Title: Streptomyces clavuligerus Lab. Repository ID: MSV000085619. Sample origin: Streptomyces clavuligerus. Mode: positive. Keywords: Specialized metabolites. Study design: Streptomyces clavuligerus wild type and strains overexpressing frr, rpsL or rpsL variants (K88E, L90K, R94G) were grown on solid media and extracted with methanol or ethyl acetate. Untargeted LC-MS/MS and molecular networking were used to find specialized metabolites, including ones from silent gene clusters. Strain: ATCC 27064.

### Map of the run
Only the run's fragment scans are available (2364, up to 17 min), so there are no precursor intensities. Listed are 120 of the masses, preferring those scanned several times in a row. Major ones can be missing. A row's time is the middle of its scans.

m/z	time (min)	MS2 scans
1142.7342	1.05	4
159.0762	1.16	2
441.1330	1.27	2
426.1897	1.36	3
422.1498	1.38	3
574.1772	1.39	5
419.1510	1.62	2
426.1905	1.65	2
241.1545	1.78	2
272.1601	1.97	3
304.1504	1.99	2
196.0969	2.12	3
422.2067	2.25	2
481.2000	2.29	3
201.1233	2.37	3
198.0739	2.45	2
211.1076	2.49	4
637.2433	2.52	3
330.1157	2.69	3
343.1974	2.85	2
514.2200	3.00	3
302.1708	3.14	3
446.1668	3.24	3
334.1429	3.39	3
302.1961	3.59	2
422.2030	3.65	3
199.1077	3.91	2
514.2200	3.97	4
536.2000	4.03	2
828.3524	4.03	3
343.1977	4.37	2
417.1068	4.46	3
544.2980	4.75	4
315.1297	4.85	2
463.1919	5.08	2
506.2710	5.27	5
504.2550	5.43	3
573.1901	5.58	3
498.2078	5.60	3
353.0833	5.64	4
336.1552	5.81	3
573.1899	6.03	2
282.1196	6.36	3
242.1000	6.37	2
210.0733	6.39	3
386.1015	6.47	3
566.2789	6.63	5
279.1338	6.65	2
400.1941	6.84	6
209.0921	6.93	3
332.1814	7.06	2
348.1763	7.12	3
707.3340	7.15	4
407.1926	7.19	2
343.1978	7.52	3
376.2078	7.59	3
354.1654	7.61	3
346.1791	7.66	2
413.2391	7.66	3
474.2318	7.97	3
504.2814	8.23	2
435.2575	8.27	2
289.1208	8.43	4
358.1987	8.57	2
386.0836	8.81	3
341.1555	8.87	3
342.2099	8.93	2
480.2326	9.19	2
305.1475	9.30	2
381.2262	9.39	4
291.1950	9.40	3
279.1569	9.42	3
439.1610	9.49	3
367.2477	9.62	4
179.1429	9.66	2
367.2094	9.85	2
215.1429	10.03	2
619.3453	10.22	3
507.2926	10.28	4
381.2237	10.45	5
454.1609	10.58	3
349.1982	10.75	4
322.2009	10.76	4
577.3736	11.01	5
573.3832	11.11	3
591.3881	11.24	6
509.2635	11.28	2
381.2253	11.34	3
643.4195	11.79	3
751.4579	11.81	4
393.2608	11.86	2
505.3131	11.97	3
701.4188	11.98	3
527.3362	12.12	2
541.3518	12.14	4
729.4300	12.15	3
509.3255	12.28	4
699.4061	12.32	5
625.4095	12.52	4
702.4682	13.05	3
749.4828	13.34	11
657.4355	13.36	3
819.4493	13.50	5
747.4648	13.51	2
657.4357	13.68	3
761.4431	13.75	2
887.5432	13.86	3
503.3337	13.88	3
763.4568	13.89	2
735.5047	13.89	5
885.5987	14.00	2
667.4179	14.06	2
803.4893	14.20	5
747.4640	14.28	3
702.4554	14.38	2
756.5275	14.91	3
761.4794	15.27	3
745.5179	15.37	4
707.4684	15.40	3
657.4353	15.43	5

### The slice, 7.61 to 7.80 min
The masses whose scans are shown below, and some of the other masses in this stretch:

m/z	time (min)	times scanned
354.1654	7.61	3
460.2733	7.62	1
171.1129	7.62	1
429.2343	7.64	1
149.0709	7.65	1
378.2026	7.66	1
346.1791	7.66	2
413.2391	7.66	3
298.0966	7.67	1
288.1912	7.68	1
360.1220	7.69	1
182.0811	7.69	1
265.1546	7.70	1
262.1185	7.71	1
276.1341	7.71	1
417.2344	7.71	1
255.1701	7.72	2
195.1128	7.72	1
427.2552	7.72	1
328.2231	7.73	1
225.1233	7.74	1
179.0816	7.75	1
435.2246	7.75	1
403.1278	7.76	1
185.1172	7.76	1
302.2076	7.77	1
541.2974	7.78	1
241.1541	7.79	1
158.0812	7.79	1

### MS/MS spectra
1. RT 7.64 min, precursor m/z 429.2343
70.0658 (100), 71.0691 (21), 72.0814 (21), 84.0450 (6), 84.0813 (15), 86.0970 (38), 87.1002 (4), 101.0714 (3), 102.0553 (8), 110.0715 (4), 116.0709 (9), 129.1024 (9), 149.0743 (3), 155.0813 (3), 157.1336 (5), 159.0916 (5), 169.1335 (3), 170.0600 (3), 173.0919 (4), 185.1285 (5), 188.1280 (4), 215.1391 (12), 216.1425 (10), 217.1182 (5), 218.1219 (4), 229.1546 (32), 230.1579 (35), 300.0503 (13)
Likely formula C19H32N4O7 ([M+H]+, ion C19H33N4O7+). This scan alone may not settle the call.
Peak assignments: 70.0658 = C4H8N+ | 72.0814 = C4H10N+ | 84.0450 = C4H6NO+ | 84.0813 = C5H10N+ | 86.0970 = C5H12N+ | 102.0553 = C4H8NO2+ | 116.0709 = C5H10NO2+ | 129.1024 = C6H13N2O+ | 157.1336 = C8H17N2O+ | 159.0916 = C10H11N2+ | 173.0919 = C7H13N2O3+ | 185.1285 = C9H17N2O2+ | 215.1391 = C10H19N2O3+ | 217.1182 = C9H17N2O4+ | 229.1546 = C11H21N2O3+

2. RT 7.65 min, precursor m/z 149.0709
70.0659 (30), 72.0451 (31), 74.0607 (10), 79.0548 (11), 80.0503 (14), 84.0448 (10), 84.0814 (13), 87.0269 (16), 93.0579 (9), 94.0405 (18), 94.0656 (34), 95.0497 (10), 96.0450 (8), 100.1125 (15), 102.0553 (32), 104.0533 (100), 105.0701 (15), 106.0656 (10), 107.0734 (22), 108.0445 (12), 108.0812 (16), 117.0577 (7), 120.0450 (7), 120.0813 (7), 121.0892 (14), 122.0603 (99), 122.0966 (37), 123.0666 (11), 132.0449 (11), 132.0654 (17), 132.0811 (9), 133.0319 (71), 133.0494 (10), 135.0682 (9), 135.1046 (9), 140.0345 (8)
Best ion formula, uncertain: C8H9N2O+.

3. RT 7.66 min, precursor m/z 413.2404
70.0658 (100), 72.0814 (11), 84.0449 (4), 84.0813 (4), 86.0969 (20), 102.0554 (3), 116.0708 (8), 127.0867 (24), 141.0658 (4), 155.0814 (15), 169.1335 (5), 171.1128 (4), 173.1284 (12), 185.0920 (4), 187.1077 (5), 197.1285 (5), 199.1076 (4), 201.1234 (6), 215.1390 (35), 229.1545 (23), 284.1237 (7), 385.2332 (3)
Likely formula C19H32N4O6 ([M+H]+, ion C19H33N4O6+).
Peak assignments: 70.0658 = C4H8N+ | 72.0814 = C4H10N+ | 84.0449 = C4H6NO+ | 84.0813 = C5H10N+ | 86.0969 = C5H12N+ | 116.0708 = C5H10NO2+ | 127.0867 = C6H11N2O+ | 155.0814 = C7H11N2O2+ | 169.1335 = C9H17N2O+ | 173.1284 = C8H17N2O2+ | 187.1077 = C8H15N2O3+ | 197.1285 = C10H17N2O2+ | 201.1234 = C9H17N2O3+ | 215.1390 = C10H19N2O3+ | 229.1545 = C11H21N2O3+ | 284.1237 = C12H18N3O5+

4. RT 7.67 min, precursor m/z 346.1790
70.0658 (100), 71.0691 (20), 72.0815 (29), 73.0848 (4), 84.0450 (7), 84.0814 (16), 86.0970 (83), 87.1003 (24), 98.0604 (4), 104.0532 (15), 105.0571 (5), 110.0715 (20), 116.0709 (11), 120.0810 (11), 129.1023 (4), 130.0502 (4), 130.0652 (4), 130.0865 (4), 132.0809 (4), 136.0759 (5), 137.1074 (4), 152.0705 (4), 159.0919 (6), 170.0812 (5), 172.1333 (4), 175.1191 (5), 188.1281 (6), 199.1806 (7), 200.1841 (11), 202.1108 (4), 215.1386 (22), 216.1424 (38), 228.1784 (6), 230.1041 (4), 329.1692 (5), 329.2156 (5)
Likely formula C15H27N3O4S ([M+H]+, ion C15H28N3O4S+).
Peak assignments: 70.0658 = C4H8N+ | 72.0815 = C4H10N+ | 84.0450 = C4H6NO+ | 84.0814 = C5H10N+ | 86.0970 = C5H12N+ | 104.0532 = C4H10NS+ | 110.0715 = C5H8N3+ | 116.0709 = C5H10NO2+ | 120.0810 = C8H10N+ | 130.0502 = C5H8NO3+ | 130.0652 = C9H8N+ | 130.0865 = C6H12NO2+ | 132.0809 = C9H10N+ | 136.0759 = C8H10NO+ | 159.0919 = C10H11N2+ | 170.0812 = C8H12NO3+ | 188.1281 = C9H18NO3+ | 199.1806 = C11H23N2O+ | 215.1386 = C10H19N2O3+ | 216.1424 = C11H22NOS+ | 228.1784 = C13H26NS+

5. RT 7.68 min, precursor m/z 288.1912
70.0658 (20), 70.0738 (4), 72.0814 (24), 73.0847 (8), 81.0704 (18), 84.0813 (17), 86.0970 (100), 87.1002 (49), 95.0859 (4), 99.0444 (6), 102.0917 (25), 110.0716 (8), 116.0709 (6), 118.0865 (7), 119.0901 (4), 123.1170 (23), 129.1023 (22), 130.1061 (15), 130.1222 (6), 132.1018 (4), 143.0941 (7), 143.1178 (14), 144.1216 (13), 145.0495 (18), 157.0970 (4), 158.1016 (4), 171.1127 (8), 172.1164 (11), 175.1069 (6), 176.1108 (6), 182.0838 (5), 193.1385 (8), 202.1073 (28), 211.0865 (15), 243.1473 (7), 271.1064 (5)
Best ion formula, uncertain: C13H26N3O4+. This scan alone may not settle the call.
Peak assignments: 70.0658 = C4H8N+ | 72.0814 = C4H10N+ | 81.0704 = C6H9+ | 84.0813 = C5H10N+ | 86.0970 = C5H12N+ | 99.0444 = C5H7O2+ | 102.0917 = C5H12NO+ | 110.0716 = C5H8N3+ | 116.0709 = C5H10NO2+ | 118.0865 = C5H12NO2+ | 123.1170 = C9H15+ | 129.1023 = C6H13N2O+ | 130.1222 = C7H16NO+ | 132.1018 = C6H14NO2+ | 143.1178 = C7H15N2O+ | 145.0495 = C6H9O4+ | 157.0970 = C7H13N2O2+ | 171.1127 = C8H15N2O2+ | 202.1073 = C9H16NO4+ loss of C4H10N2

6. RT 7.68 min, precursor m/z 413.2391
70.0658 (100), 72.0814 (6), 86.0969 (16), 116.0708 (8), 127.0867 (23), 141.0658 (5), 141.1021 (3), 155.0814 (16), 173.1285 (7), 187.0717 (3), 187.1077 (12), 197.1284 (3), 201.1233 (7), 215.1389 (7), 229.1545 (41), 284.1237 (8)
Likely formula C19H32N4O6 ([M+H]+, ion C19H33N4O6+).
Peak assignments: 70.0658 = C4H8N+ | 72.0814 = C4H10N+ | 86.0969 = C5H12N+ | 116.0708 = C5H10NO2+ | 127.0867 = C6H11N2O+ | 141.0658 = C6H9N2O2+ | 155.0814 = C7H11N2O2+ | 173.1285 = C8H17N2O2+ | 187.1077 = C8H15N2O3+ | 201.1233 = C9H17N2O3+ | 215.1389 = C10H19N2O3+ | 229.1545 = C11H21N2O3+ | 284.1237 = C12H18N3O5+

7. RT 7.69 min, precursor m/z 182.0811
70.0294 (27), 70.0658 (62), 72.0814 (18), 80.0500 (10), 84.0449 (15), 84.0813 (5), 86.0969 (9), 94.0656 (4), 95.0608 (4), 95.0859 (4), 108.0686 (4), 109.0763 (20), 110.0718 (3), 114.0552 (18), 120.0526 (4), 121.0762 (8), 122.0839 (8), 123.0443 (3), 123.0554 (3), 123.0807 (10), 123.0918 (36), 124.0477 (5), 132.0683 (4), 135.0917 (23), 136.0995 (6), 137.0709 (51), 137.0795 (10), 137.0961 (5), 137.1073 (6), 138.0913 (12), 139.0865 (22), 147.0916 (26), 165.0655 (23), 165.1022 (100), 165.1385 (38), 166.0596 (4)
Likely formula C9H11NO3 ([M+H]+, ion C9H12NO3+). Much of the strong signal is not assigned to this ion.

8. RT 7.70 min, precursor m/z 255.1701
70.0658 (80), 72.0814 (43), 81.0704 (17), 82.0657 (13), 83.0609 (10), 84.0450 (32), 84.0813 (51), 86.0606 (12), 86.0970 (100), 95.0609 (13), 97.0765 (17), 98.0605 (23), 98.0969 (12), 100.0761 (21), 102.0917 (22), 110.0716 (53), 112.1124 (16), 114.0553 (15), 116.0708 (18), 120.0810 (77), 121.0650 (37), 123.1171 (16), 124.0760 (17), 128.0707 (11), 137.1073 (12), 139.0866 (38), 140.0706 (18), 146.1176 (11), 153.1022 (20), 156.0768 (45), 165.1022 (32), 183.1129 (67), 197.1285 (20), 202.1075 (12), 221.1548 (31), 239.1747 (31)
Composition C13H23N2O3+; not identified further. This ion alone may not settle the call.
Peak assignments: 70.0658 = C4H8N+ | 72.0814 = C4H10N+ | 81.0704 = C6H9+ | 82.0657 = C5H8N+ | 83.0609 = C4H7N2+ | 84.0450 = C4H6NO+ | 84.0813 = C5H10N+ | 86.0606 = C4H8NO+ | 86.0970 = C5H12N+ | 95.0609 = C5H7N2+ | 97.0765 = C5H9N2+ | 98.0605 = C5H8NO+ | 98.0969 = C6H12N+ | 100.0761 = C5H10NO+ | 102.0917 = C5H12NO+ | 112.1124 = C7H14N+ | 114.0553 = C5H8NO2+ | 116.0708 = C5H10NO2+ | 120.0810 = C8H10N+ | 121.0650 = C8H9O+ | 123.1171 = C9H15+ | 124.0760 = C7H10NO+ | 128.0707 = C6H10NO2+ | 137.1073 = C8H13N2+ | 139.0866 = C7H11N2O+ | 140.0706 = C7H10NO2+ | 146.1176 = C7H16NO2+ | 153.1022 = C8H13N2O+ | 165.1022 = C9H13N2O+ loss of C4H10O2 | 183.1129 = C9H15N2O2+ loss of C4H8O | 197.1285 = C10H17N2O2+ loss of C3H6O

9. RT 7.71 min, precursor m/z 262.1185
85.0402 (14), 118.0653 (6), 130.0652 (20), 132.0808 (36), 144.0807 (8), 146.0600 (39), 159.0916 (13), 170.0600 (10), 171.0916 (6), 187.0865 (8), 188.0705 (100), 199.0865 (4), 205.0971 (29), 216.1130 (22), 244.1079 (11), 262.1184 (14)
[M+H]+ of C13H15N3O3; a weak lead is Glycyl-tryptophan, NCC(=O)NC(Cc1c[nH]c2ccccc12)C(=O)O or something close to it.
Peak assignments: 85.0402 = C3H5N2O+ | 118.0653 = C8H8N+ | 130.0652 = C9H8N+ | 132.0808 = C9H10N+ | 144.0807 = C10H10N+ | 146.0600 = C9H8NO+ | 159.0916 = C10H11N2+ | 170.0600 = C11H8NO+ loss of C2H8N2O2 | 171.0916 = C11H11N2+ loss of C2H5NO3 | 187.0865 = C11H11N2O+ loss of C2H5NO2 | 188.0705 = C11H10NO2+ loss of C2H6N2O | 205.0971 = C11H13N2O2+ loss of C2H3NO | 216.1130 = C12H14N3O+ loss of CH2O2 | 244.1079 = C13H14N3O2+ loss of H2O | 262.1184 = precursor

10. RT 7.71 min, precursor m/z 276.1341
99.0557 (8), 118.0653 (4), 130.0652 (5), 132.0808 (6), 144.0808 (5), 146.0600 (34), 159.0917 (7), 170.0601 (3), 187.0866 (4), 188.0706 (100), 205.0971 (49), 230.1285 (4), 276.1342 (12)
[M+H]+ of C14H17N3O3; a weak lead is Alanyl-tryptophan, CC(N)C(=O)NC(Cc1c[nH]c2ccccc12)C(=O)O or something close to it.
Peak assignments: 99.0557 = C4H7N2O+ | 130.0652 = C9H8N+ | 132.0808 = C9H10N+ | 144.0808 = C10H10N+ | 146.0600 = C9H8NO+ | 159.0917 = C10H11N2+ | 188.0706 = C11H10NO2+ loss of C3H8N2O | 205.0971 = C11H13N2O2+ loss of C3H5NO | 230.1285 = C13H16N3O+ loss of CH2O2 | 276.1342 = precursor

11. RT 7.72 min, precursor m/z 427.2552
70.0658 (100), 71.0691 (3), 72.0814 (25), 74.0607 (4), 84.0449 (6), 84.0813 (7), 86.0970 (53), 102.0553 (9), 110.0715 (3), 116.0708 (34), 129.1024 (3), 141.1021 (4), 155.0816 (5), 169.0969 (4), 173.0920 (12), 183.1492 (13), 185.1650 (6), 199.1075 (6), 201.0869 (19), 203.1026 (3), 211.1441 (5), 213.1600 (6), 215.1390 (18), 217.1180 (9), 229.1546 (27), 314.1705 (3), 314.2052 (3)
Likely formula C20H34N4O6 ([M+H]+, ion C20H35N4O6+).
Peak assignments: 70.0658 = C4H8N+ | 72.0814 = C4H10N+ | 74.0607 = C3H8NO+ | 84.0449 = C4H6NO+ | 84.0813 = C5H10N+ | 86.0970 = C5H12N+ | 102.0553 = C4H8NO2+ | 116.0708 = C5H10NO2+ | 155.0816 = C7H11N2O2+ | 173.0920 = C7H13N2O3+ | 183.1492 = C10H19N2O+ | 185.1650 = C10H21N2O+ | 199.1075 = C9H15N2O3+ | 201.0869 = C8H13N2O4+ | 211.1441 = C11H19N2O2+ | 213.1600 = C11H21N2O2+ | 215.1390 = C10H19N2O3+ | 217.1180 = C9H17N2O4+ | 229.1546 = C11H21N2O3+

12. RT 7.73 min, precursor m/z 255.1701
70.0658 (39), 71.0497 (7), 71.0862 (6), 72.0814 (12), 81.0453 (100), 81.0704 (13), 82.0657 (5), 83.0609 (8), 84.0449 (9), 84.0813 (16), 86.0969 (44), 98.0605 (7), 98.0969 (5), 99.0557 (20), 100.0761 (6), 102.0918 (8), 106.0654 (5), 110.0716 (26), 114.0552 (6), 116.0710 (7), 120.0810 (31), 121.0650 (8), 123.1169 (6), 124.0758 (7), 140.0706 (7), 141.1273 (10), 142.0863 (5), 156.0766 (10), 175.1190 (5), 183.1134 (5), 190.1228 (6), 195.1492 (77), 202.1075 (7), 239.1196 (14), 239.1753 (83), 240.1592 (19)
Best ion formula, uncertain: C13H23N2O3+. This ion alone may not settle the call.
Peak assignments: 70.0658 = C4H8N+ | 71.0497 = C4H7O+ | 71.0862 = C5H11+ | 72.0814 = C4H10N+ | 81.0453 = C4H5N2+ | 81.0704 = C6H9+ | 82.0657 = C5H8N+ | 83.0609 = C4H7N2+ | 84.0449 = C4H6NO+ | 84.0813 = C5H10N+ | 86.0969 = C5H12N+ | 98.0605 = C5H8NO+ | 98.0969 = C6H12N+ | 99.0557 = C4H7N2O+ | 100.0761 = C5H10NO+ | 102.0918 = C5H12NO+ | 106.0654 = C7H8N+ | 114.0552 = C5H8NO2+ | 116.0710 = C5H10NO2+ | 120.0810 = C8H10N+ | 121.0650 = C8H9O+ | 123.1169 = C9H15+ | 124.0758 = C7H10NO+ | 140.0706 = C7H10NO2+ | 141.1273 = C9H17O+ | 142.0863 = C7H12NO2+ | 183.1134 = C9H15N2O2+ loss of C4H8O | 190.1228 = C12H16NO+ | 195.1492 = C11H19N2O+ loss of C2H4O2

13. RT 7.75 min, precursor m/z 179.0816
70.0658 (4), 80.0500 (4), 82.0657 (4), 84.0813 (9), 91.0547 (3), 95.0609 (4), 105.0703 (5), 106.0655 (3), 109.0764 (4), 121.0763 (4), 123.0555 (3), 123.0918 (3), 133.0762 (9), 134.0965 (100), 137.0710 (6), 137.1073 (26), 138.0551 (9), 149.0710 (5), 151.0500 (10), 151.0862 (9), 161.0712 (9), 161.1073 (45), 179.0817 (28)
Best ion formula, uncertain: C9H11N2O2+. Much of the strong signal is not assigned to this ion.

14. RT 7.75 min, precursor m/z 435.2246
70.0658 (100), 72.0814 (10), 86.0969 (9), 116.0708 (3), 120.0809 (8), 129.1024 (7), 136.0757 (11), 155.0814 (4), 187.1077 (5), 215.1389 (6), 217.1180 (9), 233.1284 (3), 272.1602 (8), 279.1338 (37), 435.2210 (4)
Likely formula C21H30N4O6 ([M+H]+, ion C21H31N4O6+).
Peak assignments: 70.0658 = C4H8N+ | 72.0814 = C4H10N+ | 86.0969 = C5H12N+ | 120.0809 = C8H10N+ | 129.1024 = C6H13N2O+ | 136.0757 = C8H10NO+ | 187.1077 = C8H15N2O3+ | 215.1389 = C10H19N2O3+ | 217.1180 = C9H17N2O4+ | 272.1602 = C12H22N3O4+ | 279.1338 = C14H19N2O4+ | 435.2210 = precursor

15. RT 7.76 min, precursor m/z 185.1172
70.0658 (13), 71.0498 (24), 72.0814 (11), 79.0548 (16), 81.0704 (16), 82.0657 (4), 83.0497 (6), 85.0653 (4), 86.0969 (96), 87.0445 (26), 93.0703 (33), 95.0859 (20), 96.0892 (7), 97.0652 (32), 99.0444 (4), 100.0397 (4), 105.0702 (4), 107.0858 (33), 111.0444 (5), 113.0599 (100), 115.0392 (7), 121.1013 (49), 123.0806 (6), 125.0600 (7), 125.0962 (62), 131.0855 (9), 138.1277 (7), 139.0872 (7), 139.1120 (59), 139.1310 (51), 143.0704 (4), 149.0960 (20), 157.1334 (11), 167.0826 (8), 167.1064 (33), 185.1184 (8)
Neutral losses: H2O to 167.1064, CH2O2 to 139.1120, C2H4O2 to 125.0962, CH2O2 + H2O to 121.1013. Small ions: 139.1120 C9H15O+, 139.0872 C7H11N2O+, 125.0962 C8H13O+, 125.0600 C7H9O2+, 123.0806 C8H11O+, 121.1013 C9H13+, 115.0392 C5H7O3+, 113.0599 C6H9O2+, 107.0858 C8H11+, 97.0652 C6H9O+, 95.0859 C7H11+, 93.0703 C7H9+, 87.0445 C4H7O2+, 83.0497 C5H7O+, 81.0704 C6H9+, 79.0548 C6H7+. No confident formula. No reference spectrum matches.

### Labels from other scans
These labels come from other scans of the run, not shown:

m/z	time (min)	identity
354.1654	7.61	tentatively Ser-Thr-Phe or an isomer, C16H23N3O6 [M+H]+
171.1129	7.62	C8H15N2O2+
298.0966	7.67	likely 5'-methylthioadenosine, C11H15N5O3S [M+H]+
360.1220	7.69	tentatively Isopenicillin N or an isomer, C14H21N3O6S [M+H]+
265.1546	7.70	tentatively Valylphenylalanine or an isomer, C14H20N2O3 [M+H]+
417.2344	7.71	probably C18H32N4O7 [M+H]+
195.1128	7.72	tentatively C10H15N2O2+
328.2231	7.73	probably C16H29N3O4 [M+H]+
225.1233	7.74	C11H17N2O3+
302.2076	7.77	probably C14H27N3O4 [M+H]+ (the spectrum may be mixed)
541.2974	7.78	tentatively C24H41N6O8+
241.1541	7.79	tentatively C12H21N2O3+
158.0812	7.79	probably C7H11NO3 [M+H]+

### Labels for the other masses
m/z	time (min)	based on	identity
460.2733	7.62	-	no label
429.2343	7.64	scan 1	probably C19H32N4O7 [M+H]+
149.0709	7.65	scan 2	tentatively C8H9N2O+
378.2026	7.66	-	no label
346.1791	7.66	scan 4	probably C15H27N3O4S [M+H]+
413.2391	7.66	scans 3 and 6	probably C19H32N4O6 [M+H]+
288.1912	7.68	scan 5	tentatively C13H26N3O4+
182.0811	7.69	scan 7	probably C9H11NO3 [M+H]+ (the spectrum may be mixed)
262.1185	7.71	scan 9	tentatively Glycyl-tryptophan or an isomer, C13H15N3O3 [M+H]+
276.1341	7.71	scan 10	tentatively Alanyl-tryptophan or an isomer, C14H17N3O3 [M+H]+
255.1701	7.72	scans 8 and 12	probably C13H23N2O3+
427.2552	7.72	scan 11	probably C20H34N4O6 [M+H]+
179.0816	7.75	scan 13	tentatively C9H11N2O2+ (the spectrum may be mixed)
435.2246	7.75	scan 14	probably C21H30N4O6 [M+H]+
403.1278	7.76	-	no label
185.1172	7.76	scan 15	no label